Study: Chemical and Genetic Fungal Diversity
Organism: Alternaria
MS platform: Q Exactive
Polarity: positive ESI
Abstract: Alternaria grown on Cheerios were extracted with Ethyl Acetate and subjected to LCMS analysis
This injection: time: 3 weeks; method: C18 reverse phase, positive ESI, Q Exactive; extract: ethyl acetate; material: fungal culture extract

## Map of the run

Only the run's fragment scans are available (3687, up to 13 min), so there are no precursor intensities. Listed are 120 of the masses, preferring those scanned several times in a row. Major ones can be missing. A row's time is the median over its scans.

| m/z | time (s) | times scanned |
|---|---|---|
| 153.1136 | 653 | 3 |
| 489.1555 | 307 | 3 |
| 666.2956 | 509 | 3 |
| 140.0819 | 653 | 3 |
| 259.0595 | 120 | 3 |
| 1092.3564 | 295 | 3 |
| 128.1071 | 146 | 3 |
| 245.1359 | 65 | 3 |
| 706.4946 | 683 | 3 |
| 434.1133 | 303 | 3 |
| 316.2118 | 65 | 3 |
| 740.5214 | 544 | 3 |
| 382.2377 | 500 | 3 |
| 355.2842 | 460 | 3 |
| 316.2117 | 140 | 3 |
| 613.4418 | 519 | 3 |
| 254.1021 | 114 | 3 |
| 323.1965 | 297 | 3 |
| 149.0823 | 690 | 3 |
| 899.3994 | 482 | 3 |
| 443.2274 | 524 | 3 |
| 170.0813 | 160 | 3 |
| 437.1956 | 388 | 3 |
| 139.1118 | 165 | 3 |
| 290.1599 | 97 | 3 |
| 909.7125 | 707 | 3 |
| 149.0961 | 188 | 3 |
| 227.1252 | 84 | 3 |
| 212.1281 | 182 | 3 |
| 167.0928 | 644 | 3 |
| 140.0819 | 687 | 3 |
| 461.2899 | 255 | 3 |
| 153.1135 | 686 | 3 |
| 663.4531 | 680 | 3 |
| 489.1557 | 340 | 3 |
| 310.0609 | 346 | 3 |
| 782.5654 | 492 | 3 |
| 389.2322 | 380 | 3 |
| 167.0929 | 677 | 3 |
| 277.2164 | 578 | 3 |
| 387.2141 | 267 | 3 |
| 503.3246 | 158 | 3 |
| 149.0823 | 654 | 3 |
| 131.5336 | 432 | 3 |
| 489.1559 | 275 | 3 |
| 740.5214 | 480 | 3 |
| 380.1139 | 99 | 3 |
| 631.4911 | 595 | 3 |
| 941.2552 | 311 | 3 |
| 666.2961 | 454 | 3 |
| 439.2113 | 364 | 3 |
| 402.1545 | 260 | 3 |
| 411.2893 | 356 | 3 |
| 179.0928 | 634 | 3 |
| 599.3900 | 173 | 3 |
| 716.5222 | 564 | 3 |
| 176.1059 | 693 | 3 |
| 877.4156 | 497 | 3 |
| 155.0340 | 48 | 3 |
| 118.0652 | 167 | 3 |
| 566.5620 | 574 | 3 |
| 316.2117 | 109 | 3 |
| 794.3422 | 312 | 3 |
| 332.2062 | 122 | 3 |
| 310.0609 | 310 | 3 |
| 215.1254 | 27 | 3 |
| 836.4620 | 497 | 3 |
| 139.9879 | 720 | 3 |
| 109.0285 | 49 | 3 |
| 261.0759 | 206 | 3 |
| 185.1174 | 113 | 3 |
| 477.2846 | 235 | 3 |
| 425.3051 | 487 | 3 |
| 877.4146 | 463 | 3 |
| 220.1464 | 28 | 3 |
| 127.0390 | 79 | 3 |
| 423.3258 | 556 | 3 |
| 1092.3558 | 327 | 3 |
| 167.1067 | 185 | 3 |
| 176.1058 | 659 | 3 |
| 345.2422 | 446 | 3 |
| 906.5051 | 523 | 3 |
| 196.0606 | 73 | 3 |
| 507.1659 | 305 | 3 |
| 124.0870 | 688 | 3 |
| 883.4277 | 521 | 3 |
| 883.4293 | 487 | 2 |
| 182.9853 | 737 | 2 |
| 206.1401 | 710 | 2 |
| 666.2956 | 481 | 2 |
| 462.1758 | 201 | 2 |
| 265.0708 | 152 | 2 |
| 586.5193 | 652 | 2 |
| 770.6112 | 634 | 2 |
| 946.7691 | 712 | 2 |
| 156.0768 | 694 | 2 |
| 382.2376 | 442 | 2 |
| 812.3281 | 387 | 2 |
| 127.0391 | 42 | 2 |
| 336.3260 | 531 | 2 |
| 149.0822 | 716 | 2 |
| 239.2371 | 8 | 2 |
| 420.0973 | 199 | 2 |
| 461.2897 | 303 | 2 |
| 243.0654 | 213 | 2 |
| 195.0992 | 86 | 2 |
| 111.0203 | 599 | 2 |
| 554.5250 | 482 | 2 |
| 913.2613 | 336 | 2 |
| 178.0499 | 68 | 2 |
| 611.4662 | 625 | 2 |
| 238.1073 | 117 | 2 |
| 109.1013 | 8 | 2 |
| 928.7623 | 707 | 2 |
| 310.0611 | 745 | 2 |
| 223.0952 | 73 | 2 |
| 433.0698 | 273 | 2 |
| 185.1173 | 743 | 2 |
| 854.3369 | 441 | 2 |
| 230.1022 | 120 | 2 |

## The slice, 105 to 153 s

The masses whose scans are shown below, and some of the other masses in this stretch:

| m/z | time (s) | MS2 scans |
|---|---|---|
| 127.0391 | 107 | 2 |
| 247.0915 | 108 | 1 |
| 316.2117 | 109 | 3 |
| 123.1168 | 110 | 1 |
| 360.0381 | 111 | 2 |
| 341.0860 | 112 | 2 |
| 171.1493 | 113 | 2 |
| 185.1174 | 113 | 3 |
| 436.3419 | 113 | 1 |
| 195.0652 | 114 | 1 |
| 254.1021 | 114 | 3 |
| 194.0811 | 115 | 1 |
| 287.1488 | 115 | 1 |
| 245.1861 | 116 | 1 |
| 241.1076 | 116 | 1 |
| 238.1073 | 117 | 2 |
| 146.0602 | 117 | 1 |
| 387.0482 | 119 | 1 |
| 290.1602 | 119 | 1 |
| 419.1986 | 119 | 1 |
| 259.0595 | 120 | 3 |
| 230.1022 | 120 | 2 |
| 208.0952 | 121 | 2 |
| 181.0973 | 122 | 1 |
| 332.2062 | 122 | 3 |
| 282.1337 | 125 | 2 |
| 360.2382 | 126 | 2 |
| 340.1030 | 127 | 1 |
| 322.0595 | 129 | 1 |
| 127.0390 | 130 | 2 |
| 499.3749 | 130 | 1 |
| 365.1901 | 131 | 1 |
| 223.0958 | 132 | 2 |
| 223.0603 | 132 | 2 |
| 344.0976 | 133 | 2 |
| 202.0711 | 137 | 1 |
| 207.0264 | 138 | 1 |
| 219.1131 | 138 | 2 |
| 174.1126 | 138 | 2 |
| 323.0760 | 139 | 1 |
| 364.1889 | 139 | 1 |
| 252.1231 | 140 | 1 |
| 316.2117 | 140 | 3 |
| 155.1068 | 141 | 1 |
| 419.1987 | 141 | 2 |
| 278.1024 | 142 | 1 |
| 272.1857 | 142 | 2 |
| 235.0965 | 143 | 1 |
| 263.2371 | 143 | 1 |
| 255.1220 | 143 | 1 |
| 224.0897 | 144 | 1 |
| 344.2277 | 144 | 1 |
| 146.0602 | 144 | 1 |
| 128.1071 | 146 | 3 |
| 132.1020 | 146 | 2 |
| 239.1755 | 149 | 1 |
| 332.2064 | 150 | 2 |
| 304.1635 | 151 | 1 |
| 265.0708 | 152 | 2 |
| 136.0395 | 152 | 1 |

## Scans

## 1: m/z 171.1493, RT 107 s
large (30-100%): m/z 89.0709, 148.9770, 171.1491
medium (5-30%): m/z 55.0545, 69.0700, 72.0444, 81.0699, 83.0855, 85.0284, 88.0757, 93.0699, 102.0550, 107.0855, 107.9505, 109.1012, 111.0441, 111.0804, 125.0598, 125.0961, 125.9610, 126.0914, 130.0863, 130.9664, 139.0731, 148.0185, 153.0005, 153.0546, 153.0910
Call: Likely formula C9H18N2O ([M+H]+, ion C9H19N2O+). (p = 0.82).
Fragment ions: 171.1491: C9H19N2O+ (precursor) | 126.0914: C7H12NO+ loss of C2H7N | 125.0961: C8H13O+ loss of CH6N2 | 111.0804: C7H11O+ loss of C2H8N2 | 109.1012: C8H13+ loss of CH6N2O | 107.0855: C8H11+ | 93.0699: C7H9+ | 89.0709: C3H9N2O+ loss of C6H10 | 88.0757: C4H10NO+ loss of C5H9N | 83.0855: C6H11+ loss of C3H8N2O | 81.0699: C6H9+ loss of C3H10N2O | 72.0444: C3H6NO+ loss of C6H13N | 69.0700: C5H9+ | 55.0545: C4H7+

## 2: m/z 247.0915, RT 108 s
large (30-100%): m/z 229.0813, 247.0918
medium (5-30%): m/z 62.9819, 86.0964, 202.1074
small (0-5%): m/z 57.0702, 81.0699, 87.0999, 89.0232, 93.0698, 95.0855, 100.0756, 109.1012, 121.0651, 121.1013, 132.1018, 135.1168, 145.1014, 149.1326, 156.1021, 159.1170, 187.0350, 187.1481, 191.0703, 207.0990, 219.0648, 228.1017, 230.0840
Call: Losses from the precursor: H2O to 229.0813. Small ions: 132.1018 C6H14NO2+, 121.1013 C9H13+, 100.0756 C5H10NO+, 95.0855 C7H11+, 86.0964 C5H12N+, 81.0699 C6H9+. Commonly read as 86.0964 (leucine or isoleucine immonium), though other structures fit.

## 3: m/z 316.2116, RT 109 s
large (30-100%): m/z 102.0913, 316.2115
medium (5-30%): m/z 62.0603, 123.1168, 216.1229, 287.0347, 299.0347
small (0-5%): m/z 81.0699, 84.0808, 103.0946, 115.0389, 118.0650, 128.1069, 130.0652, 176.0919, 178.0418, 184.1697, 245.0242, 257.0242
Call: Likely formula C16H29NO5 ([M+H]+, ion C16H30NO5+). (p = 0.88).
Fragment ions: 316.2115: C16H30NO5+ (precursor) | 216.1229: C10H18NO4+ | 123.1168: C9H15+ | 102.0913: C5H12NO+ | 81.0699: C6H9+ | 62.0603: C2H8NO+
Chance of each structure for C16H29NO5 [M+H]+: 0.11 COC(=O)CCC(=O)OCCN1C(C)(C)CC(O)CC1(C)C | 0.03 CC1(C)CC(OC(=O)CCCC(=O)O)CC(C)(C)N1CCO (in silico) | 0.03 COC(=O)CCC(=O)OC1CC(C)(C)N(CCO)C(C)(C)C1 (in silico) | 0.83 not listed

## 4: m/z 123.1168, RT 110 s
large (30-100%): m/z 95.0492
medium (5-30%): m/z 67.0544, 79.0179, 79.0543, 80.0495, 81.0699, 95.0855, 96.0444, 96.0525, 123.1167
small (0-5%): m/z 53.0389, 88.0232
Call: Ion formula C9H15+; adduct and structure open.

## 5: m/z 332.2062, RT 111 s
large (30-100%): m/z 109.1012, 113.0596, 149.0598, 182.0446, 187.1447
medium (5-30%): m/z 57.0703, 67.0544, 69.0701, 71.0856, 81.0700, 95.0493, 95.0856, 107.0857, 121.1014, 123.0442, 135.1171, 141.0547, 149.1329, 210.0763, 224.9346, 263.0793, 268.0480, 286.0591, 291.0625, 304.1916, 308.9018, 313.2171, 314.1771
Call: Ion formula probably C16H30NO6+. A better scan would help confirm this. (p = 0.72).
Fragment ions: 182.0446: C8H8NO4+ | 149.1329: C11H17+ | 149.0598: C9H9O2+ | 141.0547: C7H9O3+ | 135.1171: C10H15+ | 123.0442: C7H7O2+ | 121.1014: C9H13+ | 113.0596: C6H9O2+ | 109.1012: C8H13+ | 107.0857: C8H11+ | 95.0856: C7H11+ | 95.0493: C6H7O+ | 81.0700: C6H9+ | 71.0856: C5H11+ | 69.0701: C5H9+ | 67.0544: C5H7+ | 57.0703: C4H9+

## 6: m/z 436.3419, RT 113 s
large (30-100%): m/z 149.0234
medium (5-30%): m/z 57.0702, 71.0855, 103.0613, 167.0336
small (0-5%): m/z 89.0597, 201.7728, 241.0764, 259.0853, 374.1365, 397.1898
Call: Likely formula C26H42O4 ([M+NH4]+, ion C26H46NO4+). (p = 0.91).
Fragment ions: 167.0336: C8H7O4+ | 149.0234: C8H5O3+ | 71.0855: C5H11+ | 57.0702: C4H9+
Chance of each structure for C26H42O4 [M+NH4]+: 0.11 Dinonyl phthalate, CCCCCCCCCOC(=O)c1ccccc1C(=O)OCCCCCCCCC | 0.05 Octyl decyl phthalate, CCCCCCCCCCOC(=O)c1ccccc1C(=O)OCCCCCCCC | 0.04 1-O-heptyl 2-O-undecyl benzene-1,2-dicarboxylate, CCCCCCCCCCCOC(=O)c1ccccc1C(=O)OCCCCCCC | 0.03 bis(2-ethylheptyl) benzene-1,2-dicarboxylate, CCCCCC(CC)COC(=O)c1ccccc1C(=O)OCC(CC)CCCCC | 0.77 not listed

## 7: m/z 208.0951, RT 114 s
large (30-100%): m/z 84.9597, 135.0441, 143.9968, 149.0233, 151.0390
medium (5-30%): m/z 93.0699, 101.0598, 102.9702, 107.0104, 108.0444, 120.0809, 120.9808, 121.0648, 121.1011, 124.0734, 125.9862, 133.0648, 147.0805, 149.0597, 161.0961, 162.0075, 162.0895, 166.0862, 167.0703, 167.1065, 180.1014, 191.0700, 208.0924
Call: Ion formula probably C9H15NNaO3+. Another ion of the same compound would help confirm this.

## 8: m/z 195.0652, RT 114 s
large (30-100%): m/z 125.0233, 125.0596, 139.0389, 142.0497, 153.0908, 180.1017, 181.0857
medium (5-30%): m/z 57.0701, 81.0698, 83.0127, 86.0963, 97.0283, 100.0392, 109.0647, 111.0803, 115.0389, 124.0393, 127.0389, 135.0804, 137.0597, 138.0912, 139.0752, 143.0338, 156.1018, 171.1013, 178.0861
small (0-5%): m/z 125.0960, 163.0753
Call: Likely formula C10H10O4 ([M+H]+, ion C10H11O4+). Much of the strong signal is not assigned to this ion.

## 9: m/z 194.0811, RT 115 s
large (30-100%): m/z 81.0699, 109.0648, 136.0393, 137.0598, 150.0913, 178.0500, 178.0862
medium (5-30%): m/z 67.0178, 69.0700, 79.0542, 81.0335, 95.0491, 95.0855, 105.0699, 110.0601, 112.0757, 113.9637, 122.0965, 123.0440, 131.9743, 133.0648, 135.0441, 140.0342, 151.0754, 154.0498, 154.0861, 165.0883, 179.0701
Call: Ion formula C10H12NO3+; adduct and structure open. (p = 0.96).
Fragment ions: 178.0500: C9H8NO3+ loss of CH4 | 154.0498: C7H8NO3+ loss of C3H4 | 151.0754: C9H11O2+ loss of HNCO | 150.0913: C9H12NO+ loss of CO2 | 140.0342: C6H6NO3+ loss of C4H6 | 137.0598: C8H9O2+ loss of C2H3NO | 136.0393: C7H6NO2+ loss of C3H6O | 135.0441: C8H7O2+ loss of C2H5NO | 133.0648: C9H9O+ loss of CH3NO2 | 123.0440: C7H7O2+ loss of C3H5NO | 122.0965: C8H12N+ loss of C2O3 | 112.0757: C6H10NO+ loss of C4H2O2 | 110.0601: C6H8NO+ loss of C4H4O2 | 109.0648: C7H9O+ loss of C3H3NO2 | 105.0699: C8H9+ loss of C2H3NO3 | 95.0855: C7H11+ loss of C3HNO3 | 95.0491: C6H7O+ loss of C4H5NO2 | 81.0699: C6H9+ | 81.0335: C5H5O+ | 79.0542: C6H7+ | 69.0700: C5H9+ | 67.0178: C4H3O+

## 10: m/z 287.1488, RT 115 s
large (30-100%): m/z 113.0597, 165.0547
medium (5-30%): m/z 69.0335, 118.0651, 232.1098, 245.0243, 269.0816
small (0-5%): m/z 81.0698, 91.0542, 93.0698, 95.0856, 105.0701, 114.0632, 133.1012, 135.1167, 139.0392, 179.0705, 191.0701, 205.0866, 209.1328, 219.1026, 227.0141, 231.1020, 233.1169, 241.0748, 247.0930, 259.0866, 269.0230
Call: Tentatively C=C(C)C(=O)OCCOCCOCCOC(=O)C(=C)C (C14H22O6, [M+H]+). (p = 0.66).
Fragment ions: 139.0392: C7H7O3+ | 133.1012: C10H13+ | 113.0597: C6H9O2+ | 69.0335: C4H5O+
Chance of each structure for C14H22O6 [M+H]+: 0.66 C=C(C)C(=O)OCCOCCOCCOC(=O)C(=C)C | 0.34 not listed

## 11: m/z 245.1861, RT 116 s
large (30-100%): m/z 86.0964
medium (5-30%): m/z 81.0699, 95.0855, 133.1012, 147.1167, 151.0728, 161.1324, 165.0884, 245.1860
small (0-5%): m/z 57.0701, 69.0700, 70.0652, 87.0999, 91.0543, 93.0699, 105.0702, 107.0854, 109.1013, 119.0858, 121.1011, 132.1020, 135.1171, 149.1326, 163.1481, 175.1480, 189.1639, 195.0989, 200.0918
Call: Likely formula C12H24N2O3 ([M+H]+, ion C12H25N2O3+). (p = 1.00). Class: Carboxylic acids and derivatives.
Fragment ions: 245.1860: C12H25N2O3+ (precursor) | 147.1167: C11H15+ | 133.1012: C10H13+ | 132.1020: C6H14NO2+ | 121.1011: C9H13+ | 119.0858: C9H11+ | 107.0854: C8H11+ | 95.0855: C7H11+ | 86.0964: C5H12N+ | 81.0699: C6H9+ | 69.0700: C5H9+
Chance of each structure for C12H24N2O3 [M+H]+: 0.17 Leucylleucine, CC(C)CC(N)C(=O)NC(CC(C)C)C(=O)O | 0.13 H-Leu-Ile-OH, CCC(C)C(NC(=O)C(N)CC(C)C)C(=O)O | 0.04 Isoleucylisoleucine, CCC(C)C(N)C(=O)NC(C(=O)O)C(C)CC | 0.66 not listed

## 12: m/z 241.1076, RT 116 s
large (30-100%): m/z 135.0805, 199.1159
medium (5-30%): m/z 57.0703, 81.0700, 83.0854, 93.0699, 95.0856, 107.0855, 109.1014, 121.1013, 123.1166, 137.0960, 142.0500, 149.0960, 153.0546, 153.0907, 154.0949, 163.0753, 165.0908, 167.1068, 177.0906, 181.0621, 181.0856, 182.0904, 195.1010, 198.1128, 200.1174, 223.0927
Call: Likely formula C12H16O5 ([M+H]+, ion C12H17O5+). (p = 0.74).
Fragment ions: 195.1010: C11H15O3+ loss of CH2O2 | 181.0856: C10H13O3+ loss of C2H4O2 | 177.0906: C11H13O2+ loss of CH2O2 + H2O | 167.1068: C10H15O2+ loss of C2H2O3 | 165.0908: C10H13O2+ loss of C2H4O3 | 163.0753: C10H11O2+ loss of C2H6O3 | 153.0907: C9H13O2+ loss of C3H4O3 | 153.0546: C8H9O3+ loss of C4H8O2 | 149.0960: C10H13O+ loss of C2H4O4 | 137.0960: C9H13O+ | 135.0805: C9H11O+ | 123.1166: C9H15+ | 121.1013: C9H13+ | 109.1014: C8H13+ | 107.0855: C8H11+ | 95.0856: C7H11+ | 93.0699: C7H9+ | 83.0854: C6H11+ | 81.0700: C6H9+ | 57.0703: C4H9+

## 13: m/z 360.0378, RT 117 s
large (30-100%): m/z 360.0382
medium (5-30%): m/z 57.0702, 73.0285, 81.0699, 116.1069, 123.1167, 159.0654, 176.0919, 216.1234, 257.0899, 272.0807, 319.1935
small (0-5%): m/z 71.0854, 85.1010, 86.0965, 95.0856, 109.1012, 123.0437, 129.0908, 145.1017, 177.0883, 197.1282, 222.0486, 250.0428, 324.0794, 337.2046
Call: Small ions: 159.0654 C7H11O4+, 145.1017 C11H13+, 129.0908 C7H13O2+, 123.1167 C9H15+, 123.0437 C7H7O2+, 116.1069 C6H14NO+, 109.1012 C8H13+, 95.0856 C7H11+, 86.0965 C5H12N+, 85.1010 C6H13+, 81.0699 C6H9+, 73.0285 C3H5O2+, 71.0854 C5H11+, 57.0702 C4H9+. Commonly read as 86.0965 (leucine or isoleucine immonium), though other structures fit.

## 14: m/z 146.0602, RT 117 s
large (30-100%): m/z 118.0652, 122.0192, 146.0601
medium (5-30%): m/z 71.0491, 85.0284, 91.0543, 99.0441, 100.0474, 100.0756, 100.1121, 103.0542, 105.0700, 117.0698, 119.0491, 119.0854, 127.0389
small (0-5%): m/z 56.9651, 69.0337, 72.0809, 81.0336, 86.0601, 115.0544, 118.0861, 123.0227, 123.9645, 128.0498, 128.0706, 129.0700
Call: Ion formula probably C9H8NO+.

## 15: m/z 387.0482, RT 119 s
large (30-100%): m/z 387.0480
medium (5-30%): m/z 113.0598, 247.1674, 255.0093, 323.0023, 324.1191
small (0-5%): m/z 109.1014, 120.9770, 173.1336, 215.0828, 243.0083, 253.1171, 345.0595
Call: Small ions: 113.0598 C6H9O2+, 109.1014 C8H13+.

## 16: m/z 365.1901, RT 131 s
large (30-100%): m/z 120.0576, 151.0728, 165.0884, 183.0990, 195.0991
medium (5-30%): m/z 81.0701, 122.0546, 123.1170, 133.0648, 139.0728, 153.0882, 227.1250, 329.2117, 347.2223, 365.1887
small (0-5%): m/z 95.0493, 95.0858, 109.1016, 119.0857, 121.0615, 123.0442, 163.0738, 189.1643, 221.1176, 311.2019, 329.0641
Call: Small ions: 123.1170 C9H15+, 81.0701 C6H9+.

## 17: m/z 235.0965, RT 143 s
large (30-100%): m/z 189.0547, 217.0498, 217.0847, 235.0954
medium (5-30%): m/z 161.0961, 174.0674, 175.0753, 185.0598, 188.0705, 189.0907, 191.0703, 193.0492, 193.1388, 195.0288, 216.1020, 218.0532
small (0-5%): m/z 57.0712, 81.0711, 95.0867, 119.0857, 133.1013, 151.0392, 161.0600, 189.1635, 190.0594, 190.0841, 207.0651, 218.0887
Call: Likely formula C13H14O4 ([M+H]+, ion C13H15O4+).

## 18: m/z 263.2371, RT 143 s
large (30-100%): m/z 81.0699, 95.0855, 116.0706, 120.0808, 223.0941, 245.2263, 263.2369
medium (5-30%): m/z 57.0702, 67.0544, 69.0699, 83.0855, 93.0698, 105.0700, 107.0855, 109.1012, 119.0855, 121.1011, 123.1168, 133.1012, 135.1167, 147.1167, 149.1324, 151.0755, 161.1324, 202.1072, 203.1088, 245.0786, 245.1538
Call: Losses from the precursor: H2O to 245.2263. Small ions: 161.1324 C12H17+, 149.1324 C11H17+, 147.1167 C11H15+, 135.1167 C10H15+, 133.1012 C10H13+, 123.1168 C9H15+, 121.1011 C9H13+, 119.0855 C9H11+, 109.1012 C8H13+, 107.0855 C8H11+, 105.0700 C8H9+, 95.0855 C7H11+, 93.0698 C7H9+, 83.0855 C6H11+, 81.0699 C6H9+, 69.0699 C5H9+, 67.0544 C5H7+, 57.0702 C4H9+.

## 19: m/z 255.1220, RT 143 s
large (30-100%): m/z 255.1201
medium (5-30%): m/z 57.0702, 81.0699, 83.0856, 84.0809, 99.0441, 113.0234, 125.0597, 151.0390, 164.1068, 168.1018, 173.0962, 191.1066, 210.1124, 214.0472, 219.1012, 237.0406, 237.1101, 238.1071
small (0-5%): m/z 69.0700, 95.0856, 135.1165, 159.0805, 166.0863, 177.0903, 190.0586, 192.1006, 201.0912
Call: Losses from the precursor: 2 H2O to 219.1012, 3 H2O to 201.0912, CH2O2 + H2O to 191.1066. Small ions: 164.1068 C10H14NO+, 135.1165 C10H15+, 125.0597 C7H9O2+, 113.0234 C5H5O3+, 99.0441 C5H7O2+, 95.0856 C7H11+, 84.0809 C5H10N+, 83.0856 C6H11+, 81.0699 C6H9+, 69.0700 C5H9+, 57.0702 C4H9+. Commonly read as 84.0809 (lysine or pipecolate immonium), though other structures fit.

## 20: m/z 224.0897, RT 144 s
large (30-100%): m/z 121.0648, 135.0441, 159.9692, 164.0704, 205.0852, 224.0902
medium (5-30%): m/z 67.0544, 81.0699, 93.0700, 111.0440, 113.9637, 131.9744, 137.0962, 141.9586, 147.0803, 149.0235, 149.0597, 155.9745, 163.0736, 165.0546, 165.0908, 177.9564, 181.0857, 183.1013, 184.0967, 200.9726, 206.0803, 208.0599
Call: Ion formula C9H15NNaO4+; adduct and structure open. Another ion of the same compound would help confirm this.

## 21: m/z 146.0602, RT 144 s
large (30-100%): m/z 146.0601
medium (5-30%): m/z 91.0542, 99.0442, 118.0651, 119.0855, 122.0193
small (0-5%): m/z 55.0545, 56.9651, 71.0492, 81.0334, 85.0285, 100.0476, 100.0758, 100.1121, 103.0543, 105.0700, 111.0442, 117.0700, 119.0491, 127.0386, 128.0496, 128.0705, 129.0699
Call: Ion formula C9H8NO+; adduct and structure open. Possibly formed in the source.

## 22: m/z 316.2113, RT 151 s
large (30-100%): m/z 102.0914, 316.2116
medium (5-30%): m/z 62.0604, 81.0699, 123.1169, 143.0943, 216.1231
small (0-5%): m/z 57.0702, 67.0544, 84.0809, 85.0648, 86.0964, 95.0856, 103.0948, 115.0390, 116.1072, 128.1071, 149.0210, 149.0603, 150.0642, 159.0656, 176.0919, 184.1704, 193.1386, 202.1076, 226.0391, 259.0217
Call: [M+H]+ of C16H29NO5; a weak lead is COC(=O)CCC(=O)OCCN1C(C)(C)CC(O)CC1(C)C or something close to it. (p = 0.52).
Fragment ions: 316.2116: C16H30NO5+ (precursor) | 216.1231: C10H18NO4+ | 123.1169: C9H15+ | 116.1072: C6H14NO+ | 102.0914: C5H12NO+ | 84.0809: C5H10N+ | 81.0699: C6H9+ | 62.0604: C2H8NO+
Chance of each structure for C16H29NO5 [M+H]+: 0.20 COC(=O)CCC(=O)OCCN1C(C)(C)CC(O)CC1(C)C | 0.06 C=C(CC(=O)OC)OOCCN1C(C)(C)CC(O)CC1(C)C | 0.05 COC(=O)CCC(=O)OCCN1C(C)(C)CCC(O)C1(C)C | 0.03 COC(=O)CCC(=O)OC1CC(C)(C)N(CCO)C(C)(C)C1 (in silico) | 0.66 not listed

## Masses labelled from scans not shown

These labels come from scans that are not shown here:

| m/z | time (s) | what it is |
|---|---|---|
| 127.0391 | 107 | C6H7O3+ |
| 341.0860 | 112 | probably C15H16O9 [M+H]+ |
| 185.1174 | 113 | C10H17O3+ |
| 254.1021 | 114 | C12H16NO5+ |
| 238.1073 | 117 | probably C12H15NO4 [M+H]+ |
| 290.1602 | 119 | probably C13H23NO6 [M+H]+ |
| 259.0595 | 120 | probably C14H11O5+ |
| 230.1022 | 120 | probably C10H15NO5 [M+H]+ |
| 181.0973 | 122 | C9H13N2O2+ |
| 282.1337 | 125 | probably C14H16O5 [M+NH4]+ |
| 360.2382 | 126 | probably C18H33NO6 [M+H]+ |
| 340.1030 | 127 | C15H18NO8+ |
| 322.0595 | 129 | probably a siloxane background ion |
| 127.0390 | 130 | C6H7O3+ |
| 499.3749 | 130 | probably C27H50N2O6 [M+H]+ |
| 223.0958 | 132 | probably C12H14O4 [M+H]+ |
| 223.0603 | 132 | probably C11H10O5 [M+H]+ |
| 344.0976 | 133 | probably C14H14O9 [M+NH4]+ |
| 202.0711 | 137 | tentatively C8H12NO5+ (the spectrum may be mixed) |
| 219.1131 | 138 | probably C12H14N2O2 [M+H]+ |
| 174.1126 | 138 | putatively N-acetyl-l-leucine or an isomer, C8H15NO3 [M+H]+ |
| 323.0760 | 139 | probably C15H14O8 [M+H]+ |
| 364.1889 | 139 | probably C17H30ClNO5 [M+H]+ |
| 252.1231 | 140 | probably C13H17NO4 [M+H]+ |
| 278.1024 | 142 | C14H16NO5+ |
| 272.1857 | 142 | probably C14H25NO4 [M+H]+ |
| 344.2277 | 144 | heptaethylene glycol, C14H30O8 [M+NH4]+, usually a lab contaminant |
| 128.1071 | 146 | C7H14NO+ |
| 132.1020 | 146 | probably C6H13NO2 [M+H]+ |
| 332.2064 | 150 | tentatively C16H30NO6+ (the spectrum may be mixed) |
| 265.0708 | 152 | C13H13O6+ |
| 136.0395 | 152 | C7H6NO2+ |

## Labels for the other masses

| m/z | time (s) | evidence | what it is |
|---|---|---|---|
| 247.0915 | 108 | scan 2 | unassigned |
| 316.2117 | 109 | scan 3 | probably C16H29NO5 [M+H]+ |
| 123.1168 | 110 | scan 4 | probably C9H15+ |
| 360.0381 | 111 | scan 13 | unassigned |
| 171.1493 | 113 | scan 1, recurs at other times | probably C9H18N2O [M+H]+ (perhaps background, or a peak's tail) |
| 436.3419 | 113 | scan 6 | probably C26H42O4 [M+NH4]+ |
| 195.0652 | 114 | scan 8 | probably C10H10O4 [M+H]+ (the spectrum may be mixed) |
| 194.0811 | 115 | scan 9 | C10H12NO3+ |
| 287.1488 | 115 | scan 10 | tentatively C=C(C)C(=O)OCCOCCOCCOC(=O)C(=C)C, C14H22O6 [M+H]+, usually a lab contaminant |
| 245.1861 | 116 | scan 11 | probably C12H24N2O3 [M+H]+ |
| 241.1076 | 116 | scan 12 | probably C12H16O5 [M+H]+ |
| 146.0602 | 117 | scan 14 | tentatively C9H8NO+ |
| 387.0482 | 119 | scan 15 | unassigned |
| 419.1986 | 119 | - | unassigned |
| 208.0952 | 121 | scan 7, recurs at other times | tentatively C9H15NNaO3+ (perhaps background, or a peak's tail) |
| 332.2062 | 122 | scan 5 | tentatively C16H30NO6+ |
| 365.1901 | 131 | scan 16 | unassigned |
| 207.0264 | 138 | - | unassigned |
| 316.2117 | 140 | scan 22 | tentatively COC(=O)CCC(=O)OCCN1C(C)(C)CC(O)CC1(C)C or an isomer, C16H29NO5 [M+H]+, usually a lab contaminant |
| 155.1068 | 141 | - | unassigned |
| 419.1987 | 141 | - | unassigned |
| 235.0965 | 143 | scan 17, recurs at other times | probably C13H14O4 [M+H]+ (perhaps background, or a peak's tail) |
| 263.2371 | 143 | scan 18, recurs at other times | unassigned (perhaps background, or a peak's tail) |
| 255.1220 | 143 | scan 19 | unassigned |
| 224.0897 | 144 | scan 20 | probably C9H15NNaO4+ |
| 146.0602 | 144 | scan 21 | probably C9H8NO+ |
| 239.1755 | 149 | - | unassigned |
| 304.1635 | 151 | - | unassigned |